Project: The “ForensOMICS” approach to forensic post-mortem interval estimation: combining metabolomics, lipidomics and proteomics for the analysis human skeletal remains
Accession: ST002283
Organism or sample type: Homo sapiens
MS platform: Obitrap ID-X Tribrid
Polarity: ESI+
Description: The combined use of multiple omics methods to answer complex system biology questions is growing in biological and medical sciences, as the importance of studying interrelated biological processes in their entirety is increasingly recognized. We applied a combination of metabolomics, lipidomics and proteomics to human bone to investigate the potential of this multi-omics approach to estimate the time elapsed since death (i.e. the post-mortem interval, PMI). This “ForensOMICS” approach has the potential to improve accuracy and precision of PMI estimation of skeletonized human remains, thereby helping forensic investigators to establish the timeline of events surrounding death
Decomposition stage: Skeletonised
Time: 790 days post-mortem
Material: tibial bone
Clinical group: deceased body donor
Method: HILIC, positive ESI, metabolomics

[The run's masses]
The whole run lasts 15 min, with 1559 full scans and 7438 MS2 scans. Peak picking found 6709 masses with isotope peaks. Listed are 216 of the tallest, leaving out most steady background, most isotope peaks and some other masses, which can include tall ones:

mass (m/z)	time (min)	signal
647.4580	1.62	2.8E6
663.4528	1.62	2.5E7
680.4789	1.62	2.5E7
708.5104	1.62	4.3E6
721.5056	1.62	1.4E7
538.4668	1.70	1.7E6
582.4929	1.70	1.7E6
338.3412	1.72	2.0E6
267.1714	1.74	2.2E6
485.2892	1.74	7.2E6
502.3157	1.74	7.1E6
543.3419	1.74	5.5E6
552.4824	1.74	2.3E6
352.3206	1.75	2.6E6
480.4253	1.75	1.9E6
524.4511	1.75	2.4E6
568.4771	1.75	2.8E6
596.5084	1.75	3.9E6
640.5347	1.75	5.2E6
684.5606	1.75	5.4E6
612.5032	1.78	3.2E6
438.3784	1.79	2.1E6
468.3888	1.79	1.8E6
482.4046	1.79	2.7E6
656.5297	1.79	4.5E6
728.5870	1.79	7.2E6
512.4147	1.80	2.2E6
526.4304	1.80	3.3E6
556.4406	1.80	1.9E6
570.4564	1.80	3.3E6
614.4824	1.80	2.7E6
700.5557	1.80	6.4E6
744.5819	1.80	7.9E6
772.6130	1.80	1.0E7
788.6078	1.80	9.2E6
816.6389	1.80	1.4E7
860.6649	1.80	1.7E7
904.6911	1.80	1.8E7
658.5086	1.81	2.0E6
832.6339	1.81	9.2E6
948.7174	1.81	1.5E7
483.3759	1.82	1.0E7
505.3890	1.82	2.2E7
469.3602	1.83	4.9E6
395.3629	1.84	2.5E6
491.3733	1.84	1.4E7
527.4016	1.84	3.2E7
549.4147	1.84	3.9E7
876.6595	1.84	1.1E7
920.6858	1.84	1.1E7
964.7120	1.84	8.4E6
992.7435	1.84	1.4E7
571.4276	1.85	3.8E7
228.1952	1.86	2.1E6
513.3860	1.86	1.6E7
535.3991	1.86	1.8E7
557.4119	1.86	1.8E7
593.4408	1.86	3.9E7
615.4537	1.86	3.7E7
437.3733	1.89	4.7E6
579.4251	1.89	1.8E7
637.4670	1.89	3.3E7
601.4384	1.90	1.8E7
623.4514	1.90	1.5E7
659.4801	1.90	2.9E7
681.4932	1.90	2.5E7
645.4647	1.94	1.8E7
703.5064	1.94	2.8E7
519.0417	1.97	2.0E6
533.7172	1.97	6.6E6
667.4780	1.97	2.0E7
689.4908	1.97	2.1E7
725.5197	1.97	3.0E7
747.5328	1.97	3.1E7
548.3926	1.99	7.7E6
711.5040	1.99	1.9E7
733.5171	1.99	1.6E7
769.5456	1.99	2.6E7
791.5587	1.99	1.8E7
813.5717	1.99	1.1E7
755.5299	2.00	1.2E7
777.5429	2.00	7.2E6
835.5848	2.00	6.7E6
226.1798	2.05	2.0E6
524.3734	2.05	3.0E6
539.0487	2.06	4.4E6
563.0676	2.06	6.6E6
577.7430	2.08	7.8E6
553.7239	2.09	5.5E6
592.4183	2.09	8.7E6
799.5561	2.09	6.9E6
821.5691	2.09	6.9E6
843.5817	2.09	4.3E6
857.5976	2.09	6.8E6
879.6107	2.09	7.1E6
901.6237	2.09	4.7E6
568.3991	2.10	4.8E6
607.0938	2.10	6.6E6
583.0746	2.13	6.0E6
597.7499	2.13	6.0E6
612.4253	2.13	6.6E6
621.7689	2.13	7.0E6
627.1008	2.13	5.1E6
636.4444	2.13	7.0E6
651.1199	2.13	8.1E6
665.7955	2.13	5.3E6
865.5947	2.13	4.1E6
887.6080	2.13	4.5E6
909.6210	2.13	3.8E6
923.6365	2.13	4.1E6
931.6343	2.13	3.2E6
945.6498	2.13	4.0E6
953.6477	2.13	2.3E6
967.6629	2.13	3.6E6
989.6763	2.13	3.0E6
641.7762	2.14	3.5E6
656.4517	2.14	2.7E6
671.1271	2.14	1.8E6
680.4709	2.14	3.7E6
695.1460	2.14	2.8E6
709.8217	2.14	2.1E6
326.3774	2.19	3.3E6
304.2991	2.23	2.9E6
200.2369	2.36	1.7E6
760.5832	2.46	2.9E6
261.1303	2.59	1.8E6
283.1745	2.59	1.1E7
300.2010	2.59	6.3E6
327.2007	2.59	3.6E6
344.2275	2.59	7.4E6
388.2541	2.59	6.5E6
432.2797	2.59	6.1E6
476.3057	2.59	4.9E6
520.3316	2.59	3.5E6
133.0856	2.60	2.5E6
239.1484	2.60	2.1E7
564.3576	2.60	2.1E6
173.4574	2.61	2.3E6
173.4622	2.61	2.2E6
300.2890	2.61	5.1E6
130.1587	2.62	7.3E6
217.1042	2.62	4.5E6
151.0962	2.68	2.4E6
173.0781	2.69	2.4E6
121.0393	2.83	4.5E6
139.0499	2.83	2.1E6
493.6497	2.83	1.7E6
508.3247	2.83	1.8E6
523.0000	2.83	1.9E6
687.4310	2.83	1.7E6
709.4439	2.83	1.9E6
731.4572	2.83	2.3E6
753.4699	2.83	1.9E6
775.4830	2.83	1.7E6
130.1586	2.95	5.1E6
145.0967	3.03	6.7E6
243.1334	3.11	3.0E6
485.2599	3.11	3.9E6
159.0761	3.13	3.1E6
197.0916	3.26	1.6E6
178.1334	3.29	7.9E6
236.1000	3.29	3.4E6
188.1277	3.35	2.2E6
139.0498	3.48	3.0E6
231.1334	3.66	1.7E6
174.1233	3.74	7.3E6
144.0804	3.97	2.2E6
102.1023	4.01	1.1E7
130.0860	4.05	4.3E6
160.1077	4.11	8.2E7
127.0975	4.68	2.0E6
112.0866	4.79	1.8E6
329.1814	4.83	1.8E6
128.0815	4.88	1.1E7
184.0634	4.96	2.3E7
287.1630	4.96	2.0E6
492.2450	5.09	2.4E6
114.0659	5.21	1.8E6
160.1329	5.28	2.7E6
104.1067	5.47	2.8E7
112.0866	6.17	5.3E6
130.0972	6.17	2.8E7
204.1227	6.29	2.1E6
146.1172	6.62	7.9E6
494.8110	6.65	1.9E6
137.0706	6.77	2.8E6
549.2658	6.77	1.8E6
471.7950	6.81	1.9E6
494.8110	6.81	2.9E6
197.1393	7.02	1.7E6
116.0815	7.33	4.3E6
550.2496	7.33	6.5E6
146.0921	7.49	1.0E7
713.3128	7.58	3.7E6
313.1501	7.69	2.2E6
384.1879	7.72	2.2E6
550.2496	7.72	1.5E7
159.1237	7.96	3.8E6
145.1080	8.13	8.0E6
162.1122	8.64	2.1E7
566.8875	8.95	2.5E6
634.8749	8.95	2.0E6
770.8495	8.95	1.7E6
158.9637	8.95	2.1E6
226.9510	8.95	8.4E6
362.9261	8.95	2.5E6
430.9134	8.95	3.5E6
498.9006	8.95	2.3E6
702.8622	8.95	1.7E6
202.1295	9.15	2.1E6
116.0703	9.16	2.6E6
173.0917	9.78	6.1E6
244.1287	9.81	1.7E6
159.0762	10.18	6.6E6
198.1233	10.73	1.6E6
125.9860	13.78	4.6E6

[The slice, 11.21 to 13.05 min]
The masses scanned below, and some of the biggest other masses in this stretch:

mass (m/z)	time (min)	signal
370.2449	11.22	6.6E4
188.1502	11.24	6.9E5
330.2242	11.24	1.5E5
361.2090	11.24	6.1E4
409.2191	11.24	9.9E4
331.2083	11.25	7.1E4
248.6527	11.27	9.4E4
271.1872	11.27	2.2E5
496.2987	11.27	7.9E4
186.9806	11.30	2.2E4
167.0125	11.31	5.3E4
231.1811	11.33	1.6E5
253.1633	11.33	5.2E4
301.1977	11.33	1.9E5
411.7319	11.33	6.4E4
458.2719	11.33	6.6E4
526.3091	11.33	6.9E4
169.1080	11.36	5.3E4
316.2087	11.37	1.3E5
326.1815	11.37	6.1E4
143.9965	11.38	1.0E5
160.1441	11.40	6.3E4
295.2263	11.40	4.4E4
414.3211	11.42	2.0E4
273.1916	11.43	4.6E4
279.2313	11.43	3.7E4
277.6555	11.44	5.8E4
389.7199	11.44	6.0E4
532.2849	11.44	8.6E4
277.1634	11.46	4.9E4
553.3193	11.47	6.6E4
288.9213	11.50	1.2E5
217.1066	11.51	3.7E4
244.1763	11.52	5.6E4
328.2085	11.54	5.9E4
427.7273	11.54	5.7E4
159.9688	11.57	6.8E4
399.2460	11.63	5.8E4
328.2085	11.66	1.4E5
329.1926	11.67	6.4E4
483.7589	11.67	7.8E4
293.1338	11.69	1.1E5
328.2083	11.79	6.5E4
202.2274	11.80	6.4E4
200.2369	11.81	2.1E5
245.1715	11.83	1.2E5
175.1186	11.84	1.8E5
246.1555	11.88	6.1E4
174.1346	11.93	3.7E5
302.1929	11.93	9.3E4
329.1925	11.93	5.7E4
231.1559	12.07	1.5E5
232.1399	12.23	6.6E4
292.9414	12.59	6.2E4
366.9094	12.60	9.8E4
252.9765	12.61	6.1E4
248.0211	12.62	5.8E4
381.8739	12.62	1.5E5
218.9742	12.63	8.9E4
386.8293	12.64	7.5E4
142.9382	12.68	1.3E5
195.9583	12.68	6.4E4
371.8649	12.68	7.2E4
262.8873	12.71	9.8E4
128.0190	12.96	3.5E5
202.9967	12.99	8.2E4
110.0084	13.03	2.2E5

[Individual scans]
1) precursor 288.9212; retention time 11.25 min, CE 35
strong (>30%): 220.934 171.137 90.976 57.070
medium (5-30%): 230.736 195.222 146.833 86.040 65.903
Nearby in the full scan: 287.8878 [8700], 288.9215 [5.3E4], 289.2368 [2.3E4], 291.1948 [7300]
No annotation.

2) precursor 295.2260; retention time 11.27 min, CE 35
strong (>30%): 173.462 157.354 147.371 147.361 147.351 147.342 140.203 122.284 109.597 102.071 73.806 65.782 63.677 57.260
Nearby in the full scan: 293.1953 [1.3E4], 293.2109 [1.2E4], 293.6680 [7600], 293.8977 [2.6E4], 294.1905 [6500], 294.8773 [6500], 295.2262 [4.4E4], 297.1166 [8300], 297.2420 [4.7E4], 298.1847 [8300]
Best ion formula, uncertain: C18H31O3+. A better scan would help confirm this. Much of the strong signal is not assigned to this ion.

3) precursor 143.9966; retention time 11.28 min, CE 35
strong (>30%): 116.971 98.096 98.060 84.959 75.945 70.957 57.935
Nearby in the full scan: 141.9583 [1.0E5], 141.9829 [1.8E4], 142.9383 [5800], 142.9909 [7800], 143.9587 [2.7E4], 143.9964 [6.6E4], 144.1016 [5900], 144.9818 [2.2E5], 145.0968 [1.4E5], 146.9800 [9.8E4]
Reads as inorganic or metal-containing ion. Estimated probability 0.65.

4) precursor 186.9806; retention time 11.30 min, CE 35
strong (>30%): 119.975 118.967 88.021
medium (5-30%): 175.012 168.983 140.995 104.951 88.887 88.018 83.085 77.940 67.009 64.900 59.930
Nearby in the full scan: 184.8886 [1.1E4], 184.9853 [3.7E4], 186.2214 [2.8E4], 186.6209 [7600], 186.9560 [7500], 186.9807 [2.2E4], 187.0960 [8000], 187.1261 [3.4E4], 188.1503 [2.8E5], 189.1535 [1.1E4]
Reads as inorganic or metal-containing ion. A better scan would help confirm this. Estimated probability 0.78. The spectrum may be mixed.

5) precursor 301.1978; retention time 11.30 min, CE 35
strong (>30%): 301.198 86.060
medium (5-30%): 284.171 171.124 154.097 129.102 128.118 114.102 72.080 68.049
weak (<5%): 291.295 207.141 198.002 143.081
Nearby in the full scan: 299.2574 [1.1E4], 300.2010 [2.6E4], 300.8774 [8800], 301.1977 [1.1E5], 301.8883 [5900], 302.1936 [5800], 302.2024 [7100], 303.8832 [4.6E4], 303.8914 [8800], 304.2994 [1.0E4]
C12H25N6O3+; most likely C12H24N6O3 as [M+H]+. No structure assigned. Estimated probability 0.98.
Possible structures for C12H24N6O3 [M+H]+ (probability): N=C(N)NCCCCNC(=O)CNC(=O)C1CC(O)CN1 (in silico): 19%; none of these: 81%
Annotated peaks: 68.049 = C4H6N+; 72.080 = C4H10N+; 86.060 = C4H8NO+; 114.102 = C5H12N3+; 128.118 = C6H14N3+; 129.102 = C6H13N2O+; 143.081 = C6H11N2O2+; 154.097 = C7H12N3O+; 171.124 = C7H15N4O+; 284.171 = C12H22N5O3+; 301.198 = C12H25N6O3+ precursor

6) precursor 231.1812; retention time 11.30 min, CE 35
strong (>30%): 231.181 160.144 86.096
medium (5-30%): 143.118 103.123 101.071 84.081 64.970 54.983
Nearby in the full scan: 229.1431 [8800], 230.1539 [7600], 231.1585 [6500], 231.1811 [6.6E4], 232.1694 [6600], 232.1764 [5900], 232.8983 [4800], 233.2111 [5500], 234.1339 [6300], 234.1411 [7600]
C10H23N4O2+; most likely C10H22N4O2 as [M+H]+. No structure assigned. Estimated probability 0.84.
Annotated peaks: 84.081 = C5H10N+; 86.096 = C5H12N+; 101.071 = C4H9N2O+; 103.123 = C5H15N2+; 143.118 = C7H15N2O+; 160.144 = C7H18N3O+; 231.181 = C10H23N4O2+ precursor

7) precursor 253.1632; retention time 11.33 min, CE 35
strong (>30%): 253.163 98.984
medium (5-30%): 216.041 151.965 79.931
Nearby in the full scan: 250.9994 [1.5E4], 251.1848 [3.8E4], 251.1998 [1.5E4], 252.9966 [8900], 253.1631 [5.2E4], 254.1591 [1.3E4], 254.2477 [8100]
Comes out with scan 6, and together they fit one molecule, C10H22N4O2, as [M+H]+ there and [M+Na]+ here. The ion is then C10H22N4NaO2+.

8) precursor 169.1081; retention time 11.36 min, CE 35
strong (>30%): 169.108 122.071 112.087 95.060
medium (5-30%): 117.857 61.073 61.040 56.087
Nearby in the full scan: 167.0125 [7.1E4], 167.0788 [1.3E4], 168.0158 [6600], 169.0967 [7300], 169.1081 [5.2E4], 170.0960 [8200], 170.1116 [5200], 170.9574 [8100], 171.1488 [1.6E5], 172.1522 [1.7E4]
The ion is C7H13N4O+. Possibly formed in the source. Estimated probability 1.00.
Annotated peaks: 95.060 = C5H7N2+; 112.087 = C5H10N3+; 122.071 = C6H8N3+; 169.108 = C7H13N4O+ precursor

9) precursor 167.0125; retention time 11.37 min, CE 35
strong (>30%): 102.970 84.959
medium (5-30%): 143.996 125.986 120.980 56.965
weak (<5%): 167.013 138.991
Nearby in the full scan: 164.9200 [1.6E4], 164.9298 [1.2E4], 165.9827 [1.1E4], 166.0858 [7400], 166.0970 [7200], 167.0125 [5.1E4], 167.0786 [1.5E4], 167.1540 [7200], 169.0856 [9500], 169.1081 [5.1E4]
Reads as inorganic or metal-containing ion. Estimated probability 0.80.

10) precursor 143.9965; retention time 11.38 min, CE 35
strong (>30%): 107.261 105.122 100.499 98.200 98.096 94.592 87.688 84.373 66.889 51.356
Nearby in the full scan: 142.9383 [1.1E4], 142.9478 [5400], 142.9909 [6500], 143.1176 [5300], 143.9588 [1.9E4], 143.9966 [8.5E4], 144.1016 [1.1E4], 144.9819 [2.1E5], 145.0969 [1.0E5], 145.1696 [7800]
Reads as inorganic or metal-containing ion. A better scan would help confirm this. Estimated probability 0.78.

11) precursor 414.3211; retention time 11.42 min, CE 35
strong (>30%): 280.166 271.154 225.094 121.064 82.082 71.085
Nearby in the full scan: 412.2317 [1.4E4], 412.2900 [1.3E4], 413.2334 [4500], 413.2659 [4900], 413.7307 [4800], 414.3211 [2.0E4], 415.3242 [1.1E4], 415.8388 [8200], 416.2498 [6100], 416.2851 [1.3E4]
The ion is C23H44NO5+. A better scan would help confirm this. Estimated probability 0.97.
Possible structures for C23H40O5 [M+NH4]+ (probability): CCCCCCC(C)(C)c1ccc(OCCOCCOCCOCCO)cc1: 8%; nonoxynol 4, CCCCCCCCCc1ccc(OCCOCCOCCOCCO)cc1: 3%; none of these: 89%
Annotated peaks: 71.085 = C5H11+; 121.064 = C8H9O+; 271.154 = C14H23O5+

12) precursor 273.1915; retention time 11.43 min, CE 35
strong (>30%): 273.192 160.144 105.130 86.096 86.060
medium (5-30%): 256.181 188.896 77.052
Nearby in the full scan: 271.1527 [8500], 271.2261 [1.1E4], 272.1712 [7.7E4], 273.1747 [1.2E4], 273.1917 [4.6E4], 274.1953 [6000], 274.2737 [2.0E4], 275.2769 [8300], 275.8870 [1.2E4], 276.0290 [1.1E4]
Formula candidates: C12H25N4O3+ 0.41.

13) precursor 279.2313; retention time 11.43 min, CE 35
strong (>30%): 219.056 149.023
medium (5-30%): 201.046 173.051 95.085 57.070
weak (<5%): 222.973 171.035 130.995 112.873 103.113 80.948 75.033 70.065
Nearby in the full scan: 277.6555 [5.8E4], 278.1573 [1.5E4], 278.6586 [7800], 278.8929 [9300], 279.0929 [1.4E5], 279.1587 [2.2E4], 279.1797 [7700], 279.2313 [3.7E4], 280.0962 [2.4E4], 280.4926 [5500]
Best ion formula, uncertain: C18H31O2+. Another ion of the same compound would help confirm this. The spectrum may be mixed.

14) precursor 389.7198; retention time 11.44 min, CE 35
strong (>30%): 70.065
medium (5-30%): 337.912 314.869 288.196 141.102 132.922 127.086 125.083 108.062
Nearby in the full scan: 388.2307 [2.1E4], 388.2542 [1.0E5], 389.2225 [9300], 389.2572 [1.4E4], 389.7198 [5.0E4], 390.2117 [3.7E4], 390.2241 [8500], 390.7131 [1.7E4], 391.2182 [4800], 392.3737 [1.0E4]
Unknown. The spectrum may be mixed.

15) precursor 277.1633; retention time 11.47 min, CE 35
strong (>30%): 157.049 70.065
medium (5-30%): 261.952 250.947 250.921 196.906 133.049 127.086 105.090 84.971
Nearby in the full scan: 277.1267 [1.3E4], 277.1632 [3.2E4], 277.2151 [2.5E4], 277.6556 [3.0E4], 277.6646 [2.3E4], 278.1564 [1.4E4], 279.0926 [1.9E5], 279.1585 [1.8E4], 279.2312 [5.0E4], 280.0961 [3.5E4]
No confident match or formula. The spectrum may be mixed.

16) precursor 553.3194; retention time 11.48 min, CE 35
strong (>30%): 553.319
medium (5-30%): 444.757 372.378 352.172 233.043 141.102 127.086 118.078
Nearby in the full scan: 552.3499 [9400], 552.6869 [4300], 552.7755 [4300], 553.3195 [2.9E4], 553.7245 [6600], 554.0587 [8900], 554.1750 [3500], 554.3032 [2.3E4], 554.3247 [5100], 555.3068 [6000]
Best ion formula, uncertain: C24H50NaO12+. Another ion of the same compound would help confirm this.

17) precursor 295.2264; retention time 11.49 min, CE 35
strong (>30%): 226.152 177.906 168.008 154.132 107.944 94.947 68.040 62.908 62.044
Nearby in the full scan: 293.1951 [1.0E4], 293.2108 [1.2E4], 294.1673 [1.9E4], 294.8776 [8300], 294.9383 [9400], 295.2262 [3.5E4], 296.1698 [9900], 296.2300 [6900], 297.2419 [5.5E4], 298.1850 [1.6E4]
Best ion formula, uncertain: C18H31O3+. A better scan would help confirm this. Much of the strong signal is not assigned to this ion.

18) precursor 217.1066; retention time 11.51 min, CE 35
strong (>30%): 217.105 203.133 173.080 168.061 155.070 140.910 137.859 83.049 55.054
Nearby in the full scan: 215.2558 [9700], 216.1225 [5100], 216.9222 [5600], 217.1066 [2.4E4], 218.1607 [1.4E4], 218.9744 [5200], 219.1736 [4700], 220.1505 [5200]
The ion is C10H17O5+. Possibly formed in the source. Estimated probability 0.95.
Annotated peaks: 55.054 = C4H7+; 83.049 = C5H7O+; 155.070 = C8H11O3+; 173.080 = C8H13O4+; 217.105 = C10H17O5+ precursor

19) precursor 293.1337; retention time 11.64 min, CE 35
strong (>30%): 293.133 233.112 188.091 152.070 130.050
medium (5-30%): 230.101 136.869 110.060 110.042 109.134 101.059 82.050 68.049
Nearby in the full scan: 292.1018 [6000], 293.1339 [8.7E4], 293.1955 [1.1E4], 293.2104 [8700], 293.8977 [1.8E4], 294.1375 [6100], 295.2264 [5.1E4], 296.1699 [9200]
Level 4: C11H20N2O7 | [M+H]+.
Annotated peaks: 68.049 = C4H6N+; 101.059 = C5H9O2+; 110.060 = C6H8NO+; 130.050 = C5H8NO3+; 152.070 = C8H10NO2+; 188.091 = C8H14NO4+; 230.101 = C10H16NO5+; 233.112 = C9H17N2O5+; 293.133 = C11H21N2O7+ precursor

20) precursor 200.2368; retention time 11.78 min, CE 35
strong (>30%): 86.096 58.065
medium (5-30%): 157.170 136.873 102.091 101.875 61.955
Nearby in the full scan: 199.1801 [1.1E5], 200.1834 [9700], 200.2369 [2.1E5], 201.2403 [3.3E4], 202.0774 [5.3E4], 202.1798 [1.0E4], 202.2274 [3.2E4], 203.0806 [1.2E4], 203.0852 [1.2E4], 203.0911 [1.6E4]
The ion is C13H30N+. Estimated probability 1.00.
Possible structures for C13H30N [M]+ (probability): diethyl-methyl-octylazanium, CCCCCCCC[N+](C)(CC)CC: 10%; triethyl(heptyl)azanium, CCCCCCC[N+](CC)(CC)CC: 4%; none of these: 86%
Annotated peaks: 58.065 = C3H8N+; 86.096 = C5H12N+

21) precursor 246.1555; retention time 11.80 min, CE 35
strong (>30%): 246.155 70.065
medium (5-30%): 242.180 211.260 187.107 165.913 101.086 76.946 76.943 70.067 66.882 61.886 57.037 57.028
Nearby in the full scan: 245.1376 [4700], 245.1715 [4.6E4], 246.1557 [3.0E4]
The ion is C9H20N5O3+. A better scan would help confirm this. Much of the strong signal is not assigned to this ion.

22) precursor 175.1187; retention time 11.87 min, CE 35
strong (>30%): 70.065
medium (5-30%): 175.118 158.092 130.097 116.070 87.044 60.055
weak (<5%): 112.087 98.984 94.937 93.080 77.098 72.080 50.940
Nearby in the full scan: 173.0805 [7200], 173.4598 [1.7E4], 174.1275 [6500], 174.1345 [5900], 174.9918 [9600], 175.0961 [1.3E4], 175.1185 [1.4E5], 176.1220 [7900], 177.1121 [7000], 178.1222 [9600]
Arginine, C6H14N4O2, [M+H]+, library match (level 2). SMILES N=C(N)NCCCC(N)C(=O)O.
Annotated peaks: 70.065 = C4H8N+; 72.080 = C4H10N+; 112.087 = C5H10N3+; 116.070 = C5H10NO2+ (*CCCC(N)C(=O)O); 130.097 = C5H12N3O+; 158.092 = C6H12N3O2+; 175.118 = C6H15N4O2+ precursor

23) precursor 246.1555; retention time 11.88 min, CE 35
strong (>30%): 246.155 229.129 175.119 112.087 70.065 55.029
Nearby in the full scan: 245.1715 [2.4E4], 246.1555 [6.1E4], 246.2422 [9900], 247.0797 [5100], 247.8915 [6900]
C9H20N5O3+; most likely C9H19N5O3 as [M+H]+. No structure assigned. Estimated probability 0.92. Likely class: Carboxylic acids and derivatives.
Possible structures for C9H19N5O3 [M+H]+ (probability): Arginylalanine, CC(NC(=O)C(N)CCCNC(=N)N)C(=O)O: 28%; alanylarginine, CC(N)C(=O)NC(CCCN=C(N)N)C(=O)O: 10%; none of these: 62%
Annotated peaks: 55.029 = C2H3N2+; 70.065 = C4H8N+; 112.087 = C5H10N3+; 175.119 = C6H15N4O2+; 229.129 = C9H17N4O3+; 246.155 = C9H20N5O3+ precursor

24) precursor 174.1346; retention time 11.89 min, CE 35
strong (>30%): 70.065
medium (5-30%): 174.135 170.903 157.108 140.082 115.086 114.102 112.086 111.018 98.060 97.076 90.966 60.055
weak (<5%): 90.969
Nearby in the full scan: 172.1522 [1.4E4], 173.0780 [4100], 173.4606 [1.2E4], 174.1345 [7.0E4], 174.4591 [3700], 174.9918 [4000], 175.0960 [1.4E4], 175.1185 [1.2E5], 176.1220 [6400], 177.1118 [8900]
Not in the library, but it fragments like Arginine (N=C(N)NCCCC(N)C(=O)O) offset by -0.9840 = +HN -O. Formula C6H15N5O, [M+H]+. The formula is firmer than the structure.
Annotated peaks: 70.065 = C4H8N+; 97.076 = C5H9N2+; 112.086 = C5H10N3+; 114.102 = C5H12N3+; 115.086 = C5H11N2O+; 157.108 = C6H13N4O+; 174.135 = C6H16N5O+ precursor

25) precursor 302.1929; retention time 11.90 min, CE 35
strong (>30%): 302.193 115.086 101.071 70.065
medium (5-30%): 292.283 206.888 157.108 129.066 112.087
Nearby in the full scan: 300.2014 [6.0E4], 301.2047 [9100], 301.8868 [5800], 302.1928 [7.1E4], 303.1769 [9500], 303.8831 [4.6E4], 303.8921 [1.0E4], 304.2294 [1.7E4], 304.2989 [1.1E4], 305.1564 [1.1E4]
C11H24N7O3+; most likely C11H23N7O3 as [M+H]+. No structure assigned. Estimated probability 0.96.
Annotated peaks: 70.065 = C4H8N+; 101.071 = C4H9N2O+; 112.087 = C5H10N3+; 115.086 = C5H11N2O+; 129.066 = C5H9N2O2+; 157.108 = C6H13N4O+; 302.193 = C11H24N7O3+ precursor

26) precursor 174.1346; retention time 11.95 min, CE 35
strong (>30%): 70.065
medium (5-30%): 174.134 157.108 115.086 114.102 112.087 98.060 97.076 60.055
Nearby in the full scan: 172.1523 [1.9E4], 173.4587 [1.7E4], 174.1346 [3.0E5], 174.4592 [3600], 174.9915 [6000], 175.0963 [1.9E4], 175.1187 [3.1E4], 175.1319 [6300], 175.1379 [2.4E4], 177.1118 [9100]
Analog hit: Arginine | N=C(N)NCCCC(N)C(=O)O | [M+H]+ | delta -0.9840 | +HN -O. Likely C6H15N5O, observed as [M+H]+. Reads as O replaced by NH (such as acid to amide). The link is tentative.
Annotated peaks: 70.065 = C4H8N+; 97.076 = C5H9N2+; 112.087 = C5H10N3+; 114.102 = C5H12N3+; 115.086 = C5H11N2O+; 157.108 = C6H13N4O+; 174.134 = C6H16N5O+ precursor

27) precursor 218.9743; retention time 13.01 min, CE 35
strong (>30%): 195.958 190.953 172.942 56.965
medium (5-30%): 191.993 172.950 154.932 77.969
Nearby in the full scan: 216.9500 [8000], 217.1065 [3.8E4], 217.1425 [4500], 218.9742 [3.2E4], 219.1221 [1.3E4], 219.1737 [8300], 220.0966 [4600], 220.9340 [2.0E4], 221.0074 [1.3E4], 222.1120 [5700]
Reads as inorganic or metal-containing ion. Estimated probability 0.80.

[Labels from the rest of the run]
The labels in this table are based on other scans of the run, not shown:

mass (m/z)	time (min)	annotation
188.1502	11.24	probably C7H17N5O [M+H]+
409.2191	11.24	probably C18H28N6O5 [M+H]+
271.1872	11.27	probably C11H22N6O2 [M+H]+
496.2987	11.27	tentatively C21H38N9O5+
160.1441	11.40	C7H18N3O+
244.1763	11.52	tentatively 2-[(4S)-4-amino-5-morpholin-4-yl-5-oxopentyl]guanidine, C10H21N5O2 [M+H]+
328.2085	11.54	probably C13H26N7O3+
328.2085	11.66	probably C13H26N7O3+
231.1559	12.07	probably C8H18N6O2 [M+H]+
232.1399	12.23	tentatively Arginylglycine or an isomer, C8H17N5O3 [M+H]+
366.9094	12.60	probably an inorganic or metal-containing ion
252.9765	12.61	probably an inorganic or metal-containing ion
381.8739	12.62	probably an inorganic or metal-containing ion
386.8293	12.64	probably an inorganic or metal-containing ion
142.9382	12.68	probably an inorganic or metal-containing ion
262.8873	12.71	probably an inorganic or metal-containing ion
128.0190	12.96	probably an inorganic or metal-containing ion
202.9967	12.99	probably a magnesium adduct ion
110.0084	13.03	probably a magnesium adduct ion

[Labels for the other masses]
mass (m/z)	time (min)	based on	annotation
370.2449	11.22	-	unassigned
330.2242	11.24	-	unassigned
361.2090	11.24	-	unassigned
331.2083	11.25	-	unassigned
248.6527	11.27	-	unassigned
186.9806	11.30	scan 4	probably an inorganic or metal-containing ion
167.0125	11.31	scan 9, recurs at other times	probably an inorganic or metal-containing ion (perhaps background, or a peak's tail)
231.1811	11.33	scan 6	probably C10H22N4O2 [M+H]+
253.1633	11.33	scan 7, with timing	probably [M+Na]+ of the molecule that gives 231.1811 (C10H22N4O2)
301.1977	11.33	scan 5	probably C12H24N6O3 [M+H]+
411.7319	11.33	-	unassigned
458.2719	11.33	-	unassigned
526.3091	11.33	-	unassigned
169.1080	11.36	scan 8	C7H13N4O+
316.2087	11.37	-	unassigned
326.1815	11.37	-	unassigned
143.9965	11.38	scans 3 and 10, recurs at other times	probably an inorganic or metal-containing ion (perhaps background, or a peak's tail)
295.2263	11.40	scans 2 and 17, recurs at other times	tentatively C18H31O3+ (the spectrum may be mixed) (perhaps background, or a peak's tail)
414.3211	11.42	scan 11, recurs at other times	probably C23H44NO5+ (perhaps background, or a peak's tail)
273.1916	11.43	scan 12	unassigned
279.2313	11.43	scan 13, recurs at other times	tentatively C18H31O2+ (the spectrum may be mixed) (perhaps background, or a peak's tail)
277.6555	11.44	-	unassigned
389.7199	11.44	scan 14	unassigned
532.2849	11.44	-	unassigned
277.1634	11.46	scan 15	unassigned
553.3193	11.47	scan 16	tentatively C24H50NaO12+
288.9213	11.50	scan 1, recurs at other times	unassigned (perhaps background, or a peak's tail)
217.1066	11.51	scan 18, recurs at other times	probably C10H17O5+ (perhaps background, or a peak's tail)
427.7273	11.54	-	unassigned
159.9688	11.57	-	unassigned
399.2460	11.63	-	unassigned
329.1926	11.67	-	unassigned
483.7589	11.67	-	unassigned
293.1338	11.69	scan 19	probably C11H20N2O7 [M+H]+
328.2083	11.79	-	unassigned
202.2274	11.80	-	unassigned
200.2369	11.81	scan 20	C13H30N+
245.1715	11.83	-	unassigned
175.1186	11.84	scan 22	putatively Arginine, C6H14N4O2 [M+H]+
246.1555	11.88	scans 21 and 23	probably C9H19N5O3 [M+H]+
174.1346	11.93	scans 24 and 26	probably C6H15N5O [M+H]+
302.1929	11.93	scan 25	probably C11H23N7O3 [M+H]+
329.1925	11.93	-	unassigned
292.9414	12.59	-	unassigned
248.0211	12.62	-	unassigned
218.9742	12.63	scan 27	probably an inorganic or metal-containing ion
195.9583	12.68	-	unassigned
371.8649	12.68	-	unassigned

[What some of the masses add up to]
- At 11.33 min, 2 masses probably come from one molecule, C10H22N4O2: 231.1811 [M+H]+ and 253.1633 [M+Na]+.